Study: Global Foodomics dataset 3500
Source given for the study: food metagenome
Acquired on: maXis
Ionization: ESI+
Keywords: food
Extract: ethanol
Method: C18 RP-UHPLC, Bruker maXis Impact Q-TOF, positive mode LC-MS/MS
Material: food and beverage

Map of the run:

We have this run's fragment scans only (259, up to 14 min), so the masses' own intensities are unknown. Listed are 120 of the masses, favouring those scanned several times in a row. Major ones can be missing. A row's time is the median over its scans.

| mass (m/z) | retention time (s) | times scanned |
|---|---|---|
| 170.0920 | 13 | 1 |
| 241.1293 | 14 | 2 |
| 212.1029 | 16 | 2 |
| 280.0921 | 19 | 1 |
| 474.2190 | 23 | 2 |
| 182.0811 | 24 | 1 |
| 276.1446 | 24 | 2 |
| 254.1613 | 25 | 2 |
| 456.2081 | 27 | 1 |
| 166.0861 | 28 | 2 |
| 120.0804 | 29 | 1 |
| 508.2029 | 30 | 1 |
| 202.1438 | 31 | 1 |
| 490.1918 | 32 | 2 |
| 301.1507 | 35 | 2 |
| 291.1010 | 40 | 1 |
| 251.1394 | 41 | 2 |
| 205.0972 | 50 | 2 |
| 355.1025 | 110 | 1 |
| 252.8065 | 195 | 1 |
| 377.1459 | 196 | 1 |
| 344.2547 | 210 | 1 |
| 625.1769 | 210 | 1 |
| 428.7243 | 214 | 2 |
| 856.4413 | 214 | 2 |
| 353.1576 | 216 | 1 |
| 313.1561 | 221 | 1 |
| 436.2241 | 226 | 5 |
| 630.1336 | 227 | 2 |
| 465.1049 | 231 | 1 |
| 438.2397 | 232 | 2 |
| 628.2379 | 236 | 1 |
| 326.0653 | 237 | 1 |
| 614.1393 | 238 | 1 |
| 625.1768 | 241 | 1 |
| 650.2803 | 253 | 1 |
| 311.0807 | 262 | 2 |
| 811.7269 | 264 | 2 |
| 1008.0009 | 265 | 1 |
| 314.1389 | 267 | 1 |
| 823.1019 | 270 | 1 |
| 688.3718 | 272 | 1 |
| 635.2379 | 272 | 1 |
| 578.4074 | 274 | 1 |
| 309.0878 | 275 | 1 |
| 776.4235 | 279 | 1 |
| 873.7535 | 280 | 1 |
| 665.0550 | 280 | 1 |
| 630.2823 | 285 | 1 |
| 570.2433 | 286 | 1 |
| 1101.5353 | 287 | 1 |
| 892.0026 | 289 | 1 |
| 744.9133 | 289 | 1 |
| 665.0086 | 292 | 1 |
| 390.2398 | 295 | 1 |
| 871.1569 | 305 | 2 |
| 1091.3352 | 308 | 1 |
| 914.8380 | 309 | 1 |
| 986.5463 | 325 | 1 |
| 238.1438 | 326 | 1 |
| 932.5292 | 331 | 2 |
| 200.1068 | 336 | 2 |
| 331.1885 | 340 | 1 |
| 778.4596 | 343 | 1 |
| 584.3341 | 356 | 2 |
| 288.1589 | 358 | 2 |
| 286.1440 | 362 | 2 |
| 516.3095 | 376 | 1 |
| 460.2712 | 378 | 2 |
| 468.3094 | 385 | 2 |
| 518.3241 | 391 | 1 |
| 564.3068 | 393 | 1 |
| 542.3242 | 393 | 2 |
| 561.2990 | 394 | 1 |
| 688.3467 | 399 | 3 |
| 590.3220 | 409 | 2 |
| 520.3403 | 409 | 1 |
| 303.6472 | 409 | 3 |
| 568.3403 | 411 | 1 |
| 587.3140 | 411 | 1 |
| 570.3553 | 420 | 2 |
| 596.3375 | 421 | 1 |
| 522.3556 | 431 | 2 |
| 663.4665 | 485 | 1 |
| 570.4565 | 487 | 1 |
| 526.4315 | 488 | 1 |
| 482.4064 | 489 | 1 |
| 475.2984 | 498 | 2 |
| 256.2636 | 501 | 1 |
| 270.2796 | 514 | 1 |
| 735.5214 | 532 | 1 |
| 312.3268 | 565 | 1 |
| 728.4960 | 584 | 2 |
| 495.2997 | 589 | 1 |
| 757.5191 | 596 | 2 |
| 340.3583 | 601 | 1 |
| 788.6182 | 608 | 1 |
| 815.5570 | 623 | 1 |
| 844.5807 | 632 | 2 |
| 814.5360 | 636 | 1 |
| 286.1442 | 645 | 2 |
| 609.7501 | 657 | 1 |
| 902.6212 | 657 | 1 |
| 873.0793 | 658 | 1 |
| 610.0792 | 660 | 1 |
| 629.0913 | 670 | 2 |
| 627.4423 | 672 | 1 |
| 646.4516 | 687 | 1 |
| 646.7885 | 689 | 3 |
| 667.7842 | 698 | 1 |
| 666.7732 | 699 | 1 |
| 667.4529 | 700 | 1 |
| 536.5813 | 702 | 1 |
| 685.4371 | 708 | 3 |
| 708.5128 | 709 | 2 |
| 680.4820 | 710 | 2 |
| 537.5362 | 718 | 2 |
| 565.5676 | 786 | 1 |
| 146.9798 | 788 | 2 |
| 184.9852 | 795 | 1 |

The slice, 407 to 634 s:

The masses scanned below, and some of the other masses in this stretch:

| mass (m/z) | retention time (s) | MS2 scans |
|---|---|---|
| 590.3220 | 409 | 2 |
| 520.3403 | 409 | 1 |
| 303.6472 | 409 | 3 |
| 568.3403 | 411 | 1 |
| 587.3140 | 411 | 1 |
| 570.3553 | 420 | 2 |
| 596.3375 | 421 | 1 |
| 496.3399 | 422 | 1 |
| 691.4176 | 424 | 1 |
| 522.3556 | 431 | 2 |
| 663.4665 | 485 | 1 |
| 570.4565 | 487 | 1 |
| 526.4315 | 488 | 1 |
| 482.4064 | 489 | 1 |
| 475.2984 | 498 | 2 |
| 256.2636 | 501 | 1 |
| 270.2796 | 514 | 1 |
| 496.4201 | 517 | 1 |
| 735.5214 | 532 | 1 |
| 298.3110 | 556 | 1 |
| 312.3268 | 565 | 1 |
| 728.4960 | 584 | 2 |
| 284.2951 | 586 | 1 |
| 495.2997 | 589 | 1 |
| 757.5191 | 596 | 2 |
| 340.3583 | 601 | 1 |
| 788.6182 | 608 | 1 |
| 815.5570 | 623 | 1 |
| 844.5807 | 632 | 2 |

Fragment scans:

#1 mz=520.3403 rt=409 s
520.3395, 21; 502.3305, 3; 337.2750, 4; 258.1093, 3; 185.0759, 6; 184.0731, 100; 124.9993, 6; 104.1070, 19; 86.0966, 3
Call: [M+H]+ of LPC 18:2, C26H50NO7P (rule-based lipid annotation). Double-bond position and branching are not determined.
Fragment ions:
- 104.1070 C5H14NO+
- 124.9993 C2H6O4P+
- 184.0731 C5H15NO4P+
- 520.3395 C26H51NO7P+ precursor

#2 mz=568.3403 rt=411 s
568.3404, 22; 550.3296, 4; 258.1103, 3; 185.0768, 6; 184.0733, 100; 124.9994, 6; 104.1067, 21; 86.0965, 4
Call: Level 3: LPC 22:6 | C30H50NO7P | [M+H]+.
Fragment ions:
- 104.1067 C5H14NO+
- 124.9994 C2H6O4P+
- 184.0733 C5H15NO4P+
- 568.3404 C30H51NO7P+ precursor

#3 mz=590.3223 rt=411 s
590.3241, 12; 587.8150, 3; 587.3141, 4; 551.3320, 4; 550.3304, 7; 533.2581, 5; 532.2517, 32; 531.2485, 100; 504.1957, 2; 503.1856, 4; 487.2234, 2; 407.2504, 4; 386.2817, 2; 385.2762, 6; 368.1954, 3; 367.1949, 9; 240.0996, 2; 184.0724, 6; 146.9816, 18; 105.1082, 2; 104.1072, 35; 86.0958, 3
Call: Comes out with scan 2, and together they fit one molecule, C30H50NO7P, as [M+H]+ there and [M+Na]+ here. A weak lead: LPC 22:6, C30H50NO7P, [M+Na]+. (p = 0.62).
Fragment ions:
- 104.1072 C5H14NO+
- 146.9816 C2H5NaO4P+
- 407.2504 C18H41NaO6P+
- 531.2485 C27H41NaO7P+ (C3H9N lost)
- 590.3241 C30H50NNaO7P+ precursor

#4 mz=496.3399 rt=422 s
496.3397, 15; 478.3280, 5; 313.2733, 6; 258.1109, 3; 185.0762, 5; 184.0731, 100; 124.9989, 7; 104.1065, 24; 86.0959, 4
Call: Fragments are those of a lysophosphatidylcholine. Mass fits LPC 16:0, C24H50NO7P, as [M+H]+.
Fragment ions:
- 86.0959 C5H12N+
- 104.1065 C5H14NO+
- 124.9989 C2H6O4P+
- 184.0731 C5H15NO4P+
- 313.2733 C19H37O3+
- 478.3280 C24H49NO6P+ (H2O lost)
- 496.3397 C24H51NO7P+ precursor

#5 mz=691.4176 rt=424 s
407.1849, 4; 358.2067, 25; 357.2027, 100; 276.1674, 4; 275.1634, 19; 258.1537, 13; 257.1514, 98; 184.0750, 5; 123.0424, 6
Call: Best ion formula, uncertain: C40H60NaO8+.

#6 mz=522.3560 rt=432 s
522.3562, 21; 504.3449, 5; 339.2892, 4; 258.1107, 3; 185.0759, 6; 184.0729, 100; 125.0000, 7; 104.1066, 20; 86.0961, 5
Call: LPC 18:1, C26H52NO7P, [M+H]+; lysophosphatidylcholine by its class-specific fragments.
Fragment ions:
- 86.0961 C5H12N+
- 104.1066 C5H14NO+
- 125.0000 C2H6O4P+
- 184.0729 C5H15NO4P+
- 504.3449 C26H51NO6P+ (H2O lost)
- 522.3562 C26H53NO7P+ precursor

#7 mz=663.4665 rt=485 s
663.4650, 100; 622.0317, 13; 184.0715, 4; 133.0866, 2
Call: Best ion formula, uncertain: C33H68NaO11+. This ion alone may not settle the call.

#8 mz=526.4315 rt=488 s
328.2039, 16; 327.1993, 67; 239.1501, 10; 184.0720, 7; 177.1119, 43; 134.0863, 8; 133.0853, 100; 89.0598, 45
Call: Likely formula C27H56O8 ([M+NH4]+, ion C27H60NO8+). (p = 0.97).
Chance of each structure for C27H56O8 [M+NH4]+:
- CCCCCCCCCCCCCOCCOCCOCCOCCOCCOCCOCCO 19%
- CCCCCCCCCCCC(C)OCCOCCOCCOCCOCCOCCOCCO (in silico) 10%
- something else 71%
Fragment ions:
- 239.1501 C13H21NO3+•
- 327.1993 C14H31O8+

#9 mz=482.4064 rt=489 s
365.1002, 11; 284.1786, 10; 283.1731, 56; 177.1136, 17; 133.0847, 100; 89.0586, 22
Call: Likely formula C25H52O7 ([M+NH4]+, ion C25H56NO7+). (p = 0.87).
Chance of each structure for C25H52O7 [M+NH4]+:
- CCCCCCCCCCCCCOCCOCCOCCOCCOCCOCCO 24%
- CCCCCCCCCCCC(C)OCCOCCOCCOCCOCCOCCO (in silico) 8%
- something else 68%
Fragment ions:
- 283.1731 C12H27O7+

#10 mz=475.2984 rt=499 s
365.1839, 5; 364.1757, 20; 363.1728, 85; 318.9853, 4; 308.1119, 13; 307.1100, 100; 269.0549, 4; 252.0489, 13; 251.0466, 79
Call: Best ion formula, uncertain: C28H44O4P+. A better scan would help confirm this.

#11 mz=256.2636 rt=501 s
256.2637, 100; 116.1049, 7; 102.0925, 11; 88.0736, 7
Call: Ion formula C16H34NO+; adduct and structure open. A better scan would help confirm this.

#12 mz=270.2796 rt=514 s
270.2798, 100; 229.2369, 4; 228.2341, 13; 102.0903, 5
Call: Likely formula C17H35NO ([M+H]+, ion C17H36NO+).

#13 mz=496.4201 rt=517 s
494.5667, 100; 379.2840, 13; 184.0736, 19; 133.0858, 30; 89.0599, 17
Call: Best ion formula, uncertain: C26H58NO7+.

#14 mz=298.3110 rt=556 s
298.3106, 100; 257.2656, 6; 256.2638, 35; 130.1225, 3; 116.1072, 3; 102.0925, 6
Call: Ion formula C19H40NO+; adduct and structure open.

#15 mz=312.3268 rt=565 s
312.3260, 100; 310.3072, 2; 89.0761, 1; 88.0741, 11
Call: Ion formula C20H42NO+; adduct and structure open. A better scan would help confirm this.

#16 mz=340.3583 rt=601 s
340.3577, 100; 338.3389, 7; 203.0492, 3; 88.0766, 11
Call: Ion formula C22H46NO+; adduct and structure open. A better scan would help confirm this.

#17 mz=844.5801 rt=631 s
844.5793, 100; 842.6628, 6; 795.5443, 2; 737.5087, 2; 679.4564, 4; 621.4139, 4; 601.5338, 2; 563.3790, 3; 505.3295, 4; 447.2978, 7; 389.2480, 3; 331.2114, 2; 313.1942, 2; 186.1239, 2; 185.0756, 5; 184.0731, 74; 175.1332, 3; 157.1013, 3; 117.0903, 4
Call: Best ion formula, uncertain: C47H84NNaO8P+. This ion alone may not settle the call. (p = 0.59).
Fragment ions:
- 117.0903 C6H13O2+
- 157.1013 C12H13+
- 175.1332 C9H19O3+
- 447.2978 C25H45NaO3P+
- 844.5793 C47H84NNaO8P+ precursor

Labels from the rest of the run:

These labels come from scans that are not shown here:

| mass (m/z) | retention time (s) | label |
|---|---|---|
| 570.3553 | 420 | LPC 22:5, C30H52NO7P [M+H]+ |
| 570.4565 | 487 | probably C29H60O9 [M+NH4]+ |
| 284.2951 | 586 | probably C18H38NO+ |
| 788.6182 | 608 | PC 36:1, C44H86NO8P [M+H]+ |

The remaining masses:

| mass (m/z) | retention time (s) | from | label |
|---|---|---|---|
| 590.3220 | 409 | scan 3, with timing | probably [M+Na]+ of the molecule that gives 568.3403 (LPC 22:6) |
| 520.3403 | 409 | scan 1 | LPC 18:2, C26H50NO7P [M+H]+ |
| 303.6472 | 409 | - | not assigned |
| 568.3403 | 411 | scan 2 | LPC 22:6, C30H50NO7P [M+H]+ |
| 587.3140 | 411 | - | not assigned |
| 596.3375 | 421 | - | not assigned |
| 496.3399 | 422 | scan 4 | LPC 16:0, C24H50NO7P [M+H]+ |
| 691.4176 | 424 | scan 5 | tentatively C40H60NaO8+ |
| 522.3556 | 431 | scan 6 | LPC 18:1, C26H52NO7P [M+H]+ |
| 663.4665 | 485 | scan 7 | tentatively C33H68NaO11+ |
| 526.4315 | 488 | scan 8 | probably C27H56O8 [M+NH4]+ |
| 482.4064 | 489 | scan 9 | probably C25H52O7 [M+NH4]+ |
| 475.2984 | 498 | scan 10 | tentatively C28H44O4P+ |
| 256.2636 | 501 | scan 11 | probably C16H34NO+ |
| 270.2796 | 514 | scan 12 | probably C17H35NO [M+H]+ |
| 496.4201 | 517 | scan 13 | tentatively C26H58NO7+ |
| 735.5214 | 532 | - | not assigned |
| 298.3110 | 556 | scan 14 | probably C19H40NO+ |
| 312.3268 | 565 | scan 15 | probably C20H42NO+ |
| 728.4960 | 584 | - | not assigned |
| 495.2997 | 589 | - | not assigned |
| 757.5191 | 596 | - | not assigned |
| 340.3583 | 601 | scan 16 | probably C22H46NO+ |
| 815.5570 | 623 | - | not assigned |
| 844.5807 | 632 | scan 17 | tentatively C47H84NNaO8P+ |

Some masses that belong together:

- At 411 s, 2 masses probably come from one molecule, LPC 22:6 (C30H50NO7P): 568.3403 [M+H]+ and 590.3220 [M+Na]+.